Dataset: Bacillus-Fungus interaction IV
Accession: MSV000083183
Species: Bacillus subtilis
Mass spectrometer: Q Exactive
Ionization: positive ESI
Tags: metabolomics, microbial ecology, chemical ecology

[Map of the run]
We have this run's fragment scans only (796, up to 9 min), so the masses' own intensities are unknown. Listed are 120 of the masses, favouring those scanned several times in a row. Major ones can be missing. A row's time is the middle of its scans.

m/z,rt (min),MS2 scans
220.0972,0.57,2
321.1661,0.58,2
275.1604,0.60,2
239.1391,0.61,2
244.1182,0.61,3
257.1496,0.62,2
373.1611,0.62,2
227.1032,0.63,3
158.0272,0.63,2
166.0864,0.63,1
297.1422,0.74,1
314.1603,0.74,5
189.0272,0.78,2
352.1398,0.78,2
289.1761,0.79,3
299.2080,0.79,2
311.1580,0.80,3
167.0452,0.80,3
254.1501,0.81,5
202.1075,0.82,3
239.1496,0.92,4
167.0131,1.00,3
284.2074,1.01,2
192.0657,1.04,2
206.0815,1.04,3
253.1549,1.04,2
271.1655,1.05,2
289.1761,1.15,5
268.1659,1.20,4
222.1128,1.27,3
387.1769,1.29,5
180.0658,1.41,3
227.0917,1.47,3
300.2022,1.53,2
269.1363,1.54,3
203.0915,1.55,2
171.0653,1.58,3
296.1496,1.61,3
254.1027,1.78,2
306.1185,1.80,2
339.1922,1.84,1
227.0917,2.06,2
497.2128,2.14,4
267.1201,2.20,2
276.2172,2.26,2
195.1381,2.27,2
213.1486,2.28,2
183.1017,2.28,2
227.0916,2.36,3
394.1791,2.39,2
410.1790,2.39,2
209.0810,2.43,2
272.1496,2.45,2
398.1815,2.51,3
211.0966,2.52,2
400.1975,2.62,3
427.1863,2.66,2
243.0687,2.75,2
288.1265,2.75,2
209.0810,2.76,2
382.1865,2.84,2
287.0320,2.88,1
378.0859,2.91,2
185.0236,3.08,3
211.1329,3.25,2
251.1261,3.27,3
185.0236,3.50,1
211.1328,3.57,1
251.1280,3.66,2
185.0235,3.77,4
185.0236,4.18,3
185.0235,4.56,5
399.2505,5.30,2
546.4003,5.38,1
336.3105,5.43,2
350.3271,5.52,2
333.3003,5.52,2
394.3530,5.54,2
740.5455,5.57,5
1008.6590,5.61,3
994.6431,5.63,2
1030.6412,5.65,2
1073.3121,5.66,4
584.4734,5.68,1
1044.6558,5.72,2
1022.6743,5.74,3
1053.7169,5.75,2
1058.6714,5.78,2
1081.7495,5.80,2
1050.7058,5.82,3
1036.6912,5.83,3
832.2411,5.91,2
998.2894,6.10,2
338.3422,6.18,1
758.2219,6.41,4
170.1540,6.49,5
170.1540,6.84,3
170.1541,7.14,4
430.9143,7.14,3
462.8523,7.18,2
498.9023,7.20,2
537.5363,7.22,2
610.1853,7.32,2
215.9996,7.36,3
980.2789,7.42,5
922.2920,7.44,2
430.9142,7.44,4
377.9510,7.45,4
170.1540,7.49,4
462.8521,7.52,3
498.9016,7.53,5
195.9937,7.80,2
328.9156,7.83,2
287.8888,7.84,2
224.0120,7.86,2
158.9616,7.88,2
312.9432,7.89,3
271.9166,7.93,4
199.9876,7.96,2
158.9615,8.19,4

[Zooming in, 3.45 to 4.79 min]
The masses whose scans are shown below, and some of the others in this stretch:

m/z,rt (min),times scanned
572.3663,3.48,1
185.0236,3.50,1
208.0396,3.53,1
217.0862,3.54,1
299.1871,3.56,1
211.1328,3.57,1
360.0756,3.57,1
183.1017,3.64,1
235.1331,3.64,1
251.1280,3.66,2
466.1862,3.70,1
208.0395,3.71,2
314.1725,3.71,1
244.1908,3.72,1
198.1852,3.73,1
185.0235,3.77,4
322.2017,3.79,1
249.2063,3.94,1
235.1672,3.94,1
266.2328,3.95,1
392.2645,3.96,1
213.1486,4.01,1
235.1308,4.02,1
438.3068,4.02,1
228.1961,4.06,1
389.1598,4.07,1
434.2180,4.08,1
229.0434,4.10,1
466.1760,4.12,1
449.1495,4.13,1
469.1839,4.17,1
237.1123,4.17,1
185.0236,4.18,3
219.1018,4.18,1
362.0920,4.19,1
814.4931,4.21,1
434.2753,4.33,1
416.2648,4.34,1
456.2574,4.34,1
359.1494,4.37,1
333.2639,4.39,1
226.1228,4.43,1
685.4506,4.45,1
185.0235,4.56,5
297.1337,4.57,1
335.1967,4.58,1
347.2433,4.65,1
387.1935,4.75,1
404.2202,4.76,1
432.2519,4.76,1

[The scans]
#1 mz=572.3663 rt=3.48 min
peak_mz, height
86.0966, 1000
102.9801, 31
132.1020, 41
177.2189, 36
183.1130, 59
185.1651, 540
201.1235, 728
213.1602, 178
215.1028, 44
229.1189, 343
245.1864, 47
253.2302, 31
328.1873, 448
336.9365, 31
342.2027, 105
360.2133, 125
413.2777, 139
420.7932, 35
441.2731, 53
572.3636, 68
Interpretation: Likely formula C27H49N5O8 ([M+H]+, ion C27H50N5O8+). Confidence 1.00.
Assigned peaks:
- 572.3636 precursor
- 360.2133 C16H30N3O6+
- 342.2027 C16H28N3O5+
- 328.1873 C15H26N3O5+
- 245.1864 C12H25N2O3+
- 229.1189 C10H17N2O4+
- 215.1028 C9H15N2O4+
- 213.1602 C11H21N2O2+
- 201.1235 C9H17N2O3+
- 185.1651 C10H21N2O+
- 183.1130 C9H15N2O2+
- 132.1020 C6H14NO2+
- 86.0966 C5H12N+

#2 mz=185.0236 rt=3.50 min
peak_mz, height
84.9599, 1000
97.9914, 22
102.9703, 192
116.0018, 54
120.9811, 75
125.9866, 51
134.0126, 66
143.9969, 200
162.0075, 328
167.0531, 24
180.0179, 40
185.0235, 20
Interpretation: Probably not a sample metabolite as such: calcium adduct ion, CaC5H9N2O3+. Confidence 0.93.

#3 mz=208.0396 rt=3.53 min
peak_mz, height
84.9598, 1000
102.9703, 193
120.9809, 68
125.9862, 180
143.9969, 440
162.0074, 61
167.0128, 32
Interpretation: Probably not a sample metabolite as such: calcium adduct ion, CaC7H10N3O2+. Confidence 0.80.

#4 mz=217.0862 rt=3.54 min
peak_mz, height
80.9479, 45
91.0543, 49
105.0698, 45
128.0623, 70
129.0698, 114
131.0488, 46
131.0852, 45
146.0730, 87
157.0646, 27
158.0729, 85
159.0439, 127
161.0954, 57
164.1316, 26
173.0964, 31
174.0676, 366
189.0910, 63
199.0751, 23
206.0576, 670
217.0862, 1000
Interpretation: Ion formula C13H13O3+; adduct and structure open. Confidence 1.00.
Assigned peaks:
- 217.0862 precursor
- 189.0910 C12H13O2+ (CO lost)
- 174.0676 C11H10O2+•
- 173.0964 C12H13O+ (CO2 lost)
- 161.0954 C11H13O+ (C2O2 lost)
- 159.0439 C10H7O2+ (C3H6O lost)
- 158.0729 C11H10O+•
- 157.0646 C11H9O+ (C2H4O2 lost)
- 146.0730 C10H10O+•
- 131.0852 C10H11+ (C3H2O3 lost)
- 131.0488 C9H7O+ (C4H6O2 lost)
- 129.0698 C10H9+ (C3H4O3 lost)
- 128.0623 C10H8+•
- 105.0698 C8H9+ (C5H4O3 lost)
- 91.0543 C7H7+ (C6H6O3 lost)

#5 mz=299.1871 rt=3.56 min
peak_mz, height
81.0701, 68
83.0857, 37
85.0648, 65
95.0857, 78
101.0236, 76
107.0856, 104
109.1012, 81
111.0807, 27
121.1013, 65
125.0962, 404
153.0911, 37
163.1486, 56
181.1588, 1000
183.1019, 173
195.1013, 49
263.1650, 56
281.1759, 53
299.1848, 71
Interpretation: Ion formula C16H27O5+; adduct and structure open. Confidence 0.98.
Assigned peaks:
- 299.1848 precursor
- 281.1759 C16H25O4+ (H2O lost)
- 263.1650 C16H23O3+ (2 H2O lost)
- 195.1013 C11H15O3+ (C5H12O2 lost)
- 183.1019 C10H15O3+ (C6H12O2 lost)
- 181.1588 C12H21O+ (C4H6O4 lost)
- 163.1486 C12H19+ (C4H8O5 lost)
- 125.0962 C8H13O+ (C8H14O4 lost)
- 121.1013 C9H13+ (C7H14O5 lost)
- 109.1012 C8H13+ (C8H14O5 lost)
- 107.0856 C8H11+ (C8H16O5 lost)
- 101.0236 C4H5O3+ (C12H22O2 lost)
- 95.0857 C7H11+
- 85.0648 C5H9O+
- 81.0701 C6H9+

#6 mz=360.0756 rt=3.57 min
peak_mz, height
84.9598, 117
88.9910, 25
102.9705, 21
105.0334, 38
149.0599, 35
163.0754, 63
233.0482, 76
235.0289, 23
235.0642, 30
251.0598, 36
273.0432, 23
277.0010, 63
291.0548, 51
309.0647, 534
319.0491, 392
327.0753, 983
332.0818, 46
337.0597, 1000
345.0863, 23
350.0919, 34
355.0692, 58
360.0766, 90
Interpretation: Likely metal adduct ion. Confidence 0.73.

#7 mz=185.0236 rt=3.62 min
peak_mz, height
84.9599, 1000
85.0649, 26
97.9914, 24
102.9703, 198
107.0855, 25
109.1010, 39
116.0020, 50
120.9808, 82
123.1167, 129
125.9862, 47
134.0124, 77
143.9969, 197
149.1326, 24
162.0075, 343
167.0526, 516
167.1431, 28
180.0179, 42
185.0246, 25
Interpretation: Probably not a sample metabolite as such: calcium adduct ion, CaC5H9N2O3+. Confidence 0.93.

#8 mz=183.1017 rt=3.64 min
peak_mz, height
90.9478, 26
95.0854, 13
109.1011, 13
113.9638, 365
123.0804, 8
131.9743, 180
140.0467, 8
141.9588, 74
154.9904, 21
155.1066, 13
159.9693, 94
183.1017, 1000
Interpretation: Likely inorganic or metal-containing ion. Confidence 0.80.

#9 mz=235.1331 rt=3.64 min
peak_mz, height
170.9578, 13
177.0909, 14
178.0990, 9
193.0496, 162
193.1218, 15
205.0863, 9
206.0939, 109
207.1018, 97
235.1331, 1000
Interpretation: Likely formula C14H18O3 ([M+H]+, ion C14H19O3+). Confidence 0.84.
Assigned peaks:
- 235.1331 precursor
- 207.1018 C12H15O3+ (C2H4 lost)
- 206.0939 C12H14O3+•
- 205.0863 C12H13O3+ (C2H6 lost)
- 193.1218 C12H17O2+ (C2H2O lost)
- 177.0909 C11H13O2+ (C3H6O lost)
Candidates for C14H18O3 [M+H]+, with the chance of each:
- Dihydrospiciferone A, CCC1(C)C(=O)CCc2c1oc(C)c(C)c2=O 43%
- precocene III, CCOc1cc2c(cc1OC)C=CC(C)(C)O2 22%
- something else 35%

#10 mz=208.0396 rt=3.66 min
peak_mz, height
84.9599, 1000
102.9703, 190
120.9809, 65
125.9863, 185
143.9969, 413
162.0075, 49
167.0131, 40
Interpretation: Probably not a sample metabolite as such: calcium adduct ion, CaC7H10N3O2+. Confidence 0.80.

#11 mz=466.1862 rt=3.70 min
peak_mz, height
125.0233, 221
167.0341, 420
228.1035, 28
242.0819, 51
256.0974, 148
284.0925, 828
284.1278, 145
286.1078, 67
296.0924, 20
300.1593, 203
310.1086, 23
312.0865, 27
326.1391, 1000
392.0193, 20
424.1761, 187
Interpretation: Likely formula C26H27NO7 ([M+H]+, ion C26H28NO7+). Confidence 0.71.
Assigned peaks:
- 424.1761 C24H26NO6+ (C2H2O lost)
- 326.1391 C19H20NO4+ (C7H8O3 lost)
- 300.1593 C18H22NO3+ (C8H6O4 lost)
- 286.1078 C16H16NO4+ (C10H12O3 lost)
- 284.1278 C17H18NO3+ (C9H10O4 lost)
- 284.0925 C16H14NO4+ (C10H14O3 lost)
- 256.0974 C15H14NO3+
- 242.0819 C14H12NO3+
- 167.0341 C8H7O4+
- 125.0233 C6H5O3+

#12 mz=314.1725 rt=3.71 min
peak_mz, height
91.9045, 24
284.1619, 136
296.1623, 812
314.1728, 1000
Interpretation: Best ion formula, uncertain: C17H25NNaO3+. Confidence 0.85.
Assigned peaks:
- 314.1728 precursor
- 296.1623 C17H23NNaO2+ (H2O lost)
- 284.1619 C16H23NNaO2+ (CH2O lost)

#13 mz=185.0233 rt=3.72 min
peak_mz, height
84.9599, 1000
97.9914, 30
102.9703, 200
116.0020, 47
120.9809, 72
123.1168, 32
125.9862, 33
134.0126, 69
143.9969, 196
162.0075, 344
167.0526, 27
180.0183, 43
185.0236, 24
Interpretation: Probably not a sample metabolite as such: calcium adduct ion, CaC5H9N2O3+. Confidence 0.93.

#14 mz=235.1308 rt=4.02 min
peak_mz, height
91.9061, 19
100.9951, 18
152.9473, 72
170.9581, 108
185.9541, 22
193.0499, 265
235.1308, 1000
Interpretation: Ion formula C12H20NaO3+; adduct and structure open. This ion alone may not settle the call.

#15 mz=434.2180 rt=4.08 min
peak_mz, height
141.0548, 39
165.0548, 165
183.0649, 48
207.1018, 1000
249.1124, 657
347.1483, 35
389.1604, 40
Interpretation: Likely formula C23H28O7 ([M+NH4]+, ion C23H32NO7+). Confidence 0.82.
Assigned peaks:
- 249.1124 C14H17O4+ (C9H15NO3 lost)
- 207.1018 C12H15O3+
- 183.0649 C9H11O4+
- 165.0548 C9H9O3+

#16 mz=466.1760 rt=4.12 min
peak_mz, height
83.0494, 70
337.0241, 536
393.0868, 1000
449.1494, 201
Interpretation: Best ion formula, uncertain: C19H34NO8P2+. This ion alone may not settle the call. Confidence 0.67.
Assigned peaks:
- 449.1494 C19H31O8P2+ (NH3 lost)
- 393.0868 C15H23O8P2+ (C4H11N lost)
- 337.0241 C11H15O8P2+ (C8H19N lost)
- 83.0494 C5H7O+

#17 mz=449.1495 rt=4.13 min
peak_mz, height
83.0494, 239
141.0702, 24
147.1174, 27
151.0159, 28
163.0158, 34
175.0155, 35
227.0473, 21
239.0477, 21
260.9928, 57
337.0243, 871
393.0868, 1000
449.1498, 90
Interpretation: Tentatively CC(C)(C)c1ccc(OP2(=O)OCC3(COP(=O)(O)OC3)CO2)c(C(C)(C)C)c1 (C19H30O8P2, [M+H]+). Confidence 0.51.
Assigned peaks:
- 449.1498 precursor
- 393.0868 C15H23O8P2+ (C4H8 lost)
- 337.0243 C11H15O8P2+ (C8H16 lost)
- 260.9928 C5H11O8P2+ (C14H20 lost)
- 83.0494 C5H7O+
Candidates for C19H30O8P2 [M+H]+, with the chance of each:
- CC(C)(C)c1ccc(OP2(=O)OCC3(COP(=O)(O)OC3)CO2)c(C(C)(C)C)c1 51%
- something else 49%

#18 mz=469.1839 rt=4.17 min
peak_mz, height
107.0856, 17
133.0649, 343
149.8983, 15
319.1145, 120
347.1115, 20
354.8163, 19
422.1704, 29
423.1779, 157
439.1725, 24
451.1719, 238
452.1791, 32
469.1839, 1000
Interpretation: Best ion formula, uncertain: C24H30NaO8+. This scan alone may not settle the call. Confidence 0.87.
Assigned peaks:
- 469.1839 precursor
- 451.1719 C24H28NaO7+ (H2O lost)
- 439.1725 C23H28NaO7+ (CH2O lost)
- 423.1779 C23H28NaO6+ (CH2O2 lost)
- 319.1145 C15H20NaO6+ (C9H10O2 lost)
- 133.0649 C9H9O+
- 107.0856 C8H11+

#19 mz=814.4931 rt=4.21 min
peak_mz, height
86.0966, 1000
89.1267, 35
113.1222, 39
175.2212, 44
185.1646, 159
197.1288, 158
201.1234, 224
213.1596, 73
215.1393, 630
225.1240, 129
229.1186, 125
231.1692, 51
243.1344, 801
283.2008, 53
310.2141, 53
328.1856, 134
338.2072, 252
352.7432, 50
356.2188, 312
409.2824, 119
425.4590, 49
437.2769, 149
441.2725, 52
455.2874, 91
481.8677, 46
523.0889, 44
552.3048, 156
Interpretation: [M+H]+ of C38H67N7O12; a weak lead is CC(C)CC(NC(=O)C(CC(C)C)NC(=O)C(CC(=O)O)NC(=O)C(NC(=O)C(CC(C)C)NC(=O)C(CC(C)C)NC(=O)C(N)CCC(=O)O)C(C)C)C(=O)O or something close to it. Confidence 0.53. Likely class: Carboxylic acids and derivatives.
Assigned peaks:
- 425.4590 C26H57N4+
- 409.2824 C21H37N4O4+
- 338.2072 C17H28N3O4+
- 225.1240 C11H17N2O3+
- 215.1393 C10H19N2O3+
- 213.1596 C11H21N2O2+
- 201.1234 C9H17N2O3+
- 197.1288 C10H17N2O2+
- 185.1646 C10H21N2O+
- 86.0966 C5H12N+
Candidates for C38H67N7O12 [M+H]+, with the chance of each:
- CC(C)CC(NC(=O)C(CC(C)C)NC(=O)C(CC(=O)O)NC(=O)C(NC(=O)C(CC(C)C)NC(=O)C(CC(C)C)NC(=O)C(N)CCC(=O)O)C(C)C)C(=O)O 41%
- CC(C)CC(NC(=O)C(CC(=O)O)NC(=O)C(CC(C)C)NC(=O)C(NC(=O)C(CC(C)C)NC(=O)C(CC(C)C)NC(=O)C(N)CCC(=O)O)C(C)C)C(=O)O 4%
- something else 55%

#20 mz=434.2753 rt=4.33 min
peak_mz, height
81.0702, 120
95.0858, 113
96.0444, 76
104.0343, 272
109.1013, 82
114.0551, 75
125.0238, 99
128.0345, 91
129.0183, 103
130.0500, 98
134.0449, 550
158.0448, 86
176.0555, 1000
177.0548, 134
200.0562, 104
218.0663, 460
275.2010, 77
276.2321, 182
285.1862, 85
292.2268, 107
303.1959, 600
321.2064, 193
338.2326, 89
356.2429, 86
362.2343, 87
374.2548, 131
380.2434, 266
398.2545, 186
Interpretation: Likely formula C21H39NO8 ([M+H]+, ion C21H40NO8+). Confidence 0.85.
Assigned peaks:
- 398.2545 C21H36NO6+ (2 H2O lost)
- 380.2434 C21H34NO5+ (3 H2O lost)
- 374.2548 C19H36NO6+ (C2H4O2 lost)
- 362.2343 C21H32NO4+
- 356.2429 C19H34NO5+ (C2H6O3 lost)
- 338.2326 C19H32NO4+
- 321.2064 C19H29O4+
- 303.1959 C19H27O3+
- 292.2268 C18H30NO2+
- 285.1862 C19H25O2+
- 276.2321 C18H30NO+
- 275.2010 C18H27O2+
- 218.0663 C8H12NO6+
- 200.0562 C8H10NO5+
- 177.0548 C10H9O3+
- 176.0555 C6H10NO5+
- 158.0448 C6H8NO4+
- 134.0449 C4H8NO4+
- 130.0500 C5H8NO3+
- 129.0183 C5H5O4+
- 128.0345 C5H6NO3+
- 125.0238 C6H5O3+
- 114.0551 C5H8NO2+
- 109.1013 C8H13+
- 104.0343 C3H6NO3+
- 96.0444 C5H6NO+
- 95.0858 C7H11+
- 81.0702 C6H9+

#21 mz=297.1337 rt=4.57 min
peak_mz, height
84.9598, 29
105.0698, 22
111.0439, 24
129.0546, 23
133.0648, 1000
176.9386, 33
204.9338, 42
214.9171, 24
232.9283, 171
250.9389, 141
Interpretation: Likely formula C15H20O6 ([M+H]+, ion C15H21O6+). Confidence 0.87.
Assigned peaks:
- 133.0648 C9H9O+ (C6H12O5 lost)

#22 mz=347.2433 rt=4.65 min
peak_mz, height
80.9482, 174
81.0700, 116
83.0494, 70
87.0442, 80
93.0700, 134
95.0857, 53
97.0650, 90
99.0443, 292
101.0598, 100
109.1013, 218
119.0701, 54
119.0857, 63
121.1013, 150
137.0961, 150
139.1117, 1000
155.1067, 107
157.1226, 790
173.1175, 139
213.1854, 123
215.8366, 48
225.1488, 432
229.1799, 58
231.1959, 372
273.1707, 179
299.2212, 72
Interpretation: Likely formula C18H34O6 ([M+H]+, ion C18H35O6+). Confidence 0.87.
Assigned peaks:
- 299.2212 C17H31O4+ (CH4O2 lost)
- 273.1707 C14H25O5+ (C4H10O lost)
- 231.1959 C13H27O3+ (C5H8O3 lost)
- 229.1799 C13H25O3+ (C5H10O3 lost)
- 213.1854 C13H25O2+ (C5H10O4 lost)
- 173.1175 C9H17O3+ (C9H18O3 lost)
- 157.1226 C9H17O2+ (C9H18O4 lost)
- 155.1067 C9H15O2+ (C9H20O4 lost)
- 139.1117 C9H15O+
- 137.0961 C9H13O+
- 121.1013 C9H13+
- 119.0857 C9H11+
- 119.0701 C5H11O3+
- 109.1013 C8H13+
- 101.0598 C5H9O2+
- 99.0443 C5H7O2+
- 97.0650 C6H9O+
- 95.0857 C7H11+
- 93.0700 C7H9+
- 87.0442 C4H7O2+
- 83.0494 C5H7O+
- 81.0700 C6H9+

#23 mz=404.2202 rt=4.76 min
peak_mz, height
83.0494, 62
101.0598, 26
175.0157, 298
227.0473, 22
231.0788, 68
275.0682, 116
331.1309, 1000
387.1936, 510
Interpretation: Likely metal adduct ion. Confidence 0.57.

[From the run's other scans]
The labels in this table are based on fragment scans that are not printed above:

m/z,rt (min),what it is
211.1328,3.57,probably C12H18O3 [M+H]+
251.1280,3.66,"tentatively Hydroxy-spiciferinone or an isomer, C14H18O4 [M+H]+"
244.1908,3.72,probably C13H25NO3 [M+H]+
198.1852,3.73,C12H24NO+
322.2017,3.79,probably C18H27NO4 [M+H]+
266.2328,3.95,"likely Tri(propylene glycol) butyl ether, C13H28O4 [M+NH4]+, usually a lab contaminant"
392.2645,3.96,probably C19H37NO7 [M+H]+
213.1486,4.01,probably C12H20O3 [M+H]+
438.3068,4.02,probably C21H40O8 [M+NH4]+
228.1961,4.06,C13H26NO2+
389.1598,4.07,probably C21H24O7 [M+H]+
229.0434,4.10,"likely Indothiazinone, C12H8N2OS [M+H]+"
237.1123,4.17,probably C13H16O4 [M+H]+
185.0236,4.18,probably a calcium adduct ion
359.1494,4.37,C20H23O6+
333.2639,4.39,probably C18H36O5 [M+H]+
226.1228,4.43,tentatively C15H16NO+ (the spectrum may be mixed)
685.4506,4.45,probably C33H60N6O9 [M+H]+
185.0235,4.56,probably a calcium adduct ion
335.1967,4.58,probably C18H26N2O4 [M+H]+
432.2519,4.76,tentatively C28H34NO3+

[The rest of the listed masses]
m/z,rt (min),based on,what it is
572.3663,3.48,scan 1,probably C27H49N5O8 [M+H]+
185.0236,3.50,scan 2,probably a calcium adduct ion
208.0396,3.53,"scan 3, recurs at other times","probably a calcium adduct ion (perhaps background, or a peak's tail)"
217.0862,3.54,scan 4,C13H13O3+
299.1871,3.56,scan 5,C16H27O5+
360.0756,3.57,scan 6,probably a metal adduct ion
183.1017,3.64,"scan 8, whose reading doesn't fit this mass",unlabelled
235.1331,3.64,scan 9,probably C14H18O3 [M+H]+
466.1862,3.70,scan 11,probably C26H27NO7 [M+H]+
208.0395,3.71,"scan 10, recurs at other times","probably a calcium adduct ion (perhaps background, or a peak's tail)"
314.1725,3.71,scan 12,tentatively C17H25NNaO3+
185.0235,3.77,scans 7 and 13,probably a calcium adduct ion
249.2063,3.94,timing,"probably [M+H]+ of the molecule that gives 266.2328 (likely Tri(propylene glycol) butyl ether), usually a lab contaminant"
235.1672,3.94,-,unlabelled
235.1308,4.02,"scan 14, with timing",probably [M+Na]+ of the molecule that gives 213.1486 (C12H20O3)
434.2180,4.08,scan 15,probably C23H28O7 [M+NH4]+
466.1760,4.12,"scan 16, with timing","probably [M+NH4]+ of the molecule that gives 449.1495 (C19H30O8P2), usually a lab contaminant"
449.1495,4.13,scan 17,"tentatively CC(C)(C)c1ccc(OP2(=O)OCC3(COP(=O)(O)OC3)CO2)c(C(C)(C)C)c1, C19H30O8P2 [M+H]+, usually a lab contaminant"
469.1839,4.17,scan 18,tentatively C24H30NaO8+
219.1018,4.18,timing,probably [M+H-H2O]+ of the molecule that gives 237.1123 (C13H16O4)
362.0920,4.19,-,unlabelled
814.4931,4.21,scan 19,"tentatively CC(C)CC(NC(=O)C(CC(C)C)NC(=O)C(CC(=O)O)NC(=O)C(NC(=O)C(CC(C)C)NC(=O)C(CC(C)C)NC(=O)C(N)CCC(=O)O)C(C)C)C(=O)O or an isomer, C38H67N7O12 [M+H]+"
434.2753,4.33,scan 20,probably C21H39NO8 [M+H]+
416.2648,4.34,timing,probably [M+H-H2O]+ of the molecule that gives 434.2753 (C21H39NO8)
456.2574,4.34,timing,probably [M+Na]+ of the molecule that gives 434.2753 (C21H39NO8)
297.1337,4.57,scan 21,probably C15H20O6 [M+H]+
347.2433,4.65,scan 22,probably C18H34O6 [M+H]+
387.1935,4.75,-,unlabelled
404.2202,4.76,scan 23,probably a metal adduct ion

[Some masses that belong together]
- At 3.95 min, 2 masses probably come from one molecule, likely Tri(propylene glycol) butyl ether (C13H28O4), usually a lab contaminant: 266.2328 [M+NH4]+ and 249.2063 [M+H]+.
- At 4.01 min, 2 masses probably come from one molecule, C12H20O3: 213.1486 [M+H]+ and 235.1308 [M+Na]+.
- At 4.13 min, 2 masses probably come from one molecule, tentatively CC(C)(C)c1ccc(OP2(=O)OCC3(COP(=O)(O)OC3)CO2)c(C(C)(C)C)c1 (C19H30O8P2), usually a lab contaminant: 449.1495 [M+H]+ and 466.1760 [M+NH4]+.
- At 4.17 min, 2 masses probably come from one molecule, C13H16O4: 237.1123 [M+H]+ and 219.1018 [M+H-H2O]+.
- At 4.33 min, 3 masses probably come from one molecule, C21H39NO8: 434.2753 [M+H]+, 456.2574 [M+Na]+ and 416.2648 [M+H-H2O]+.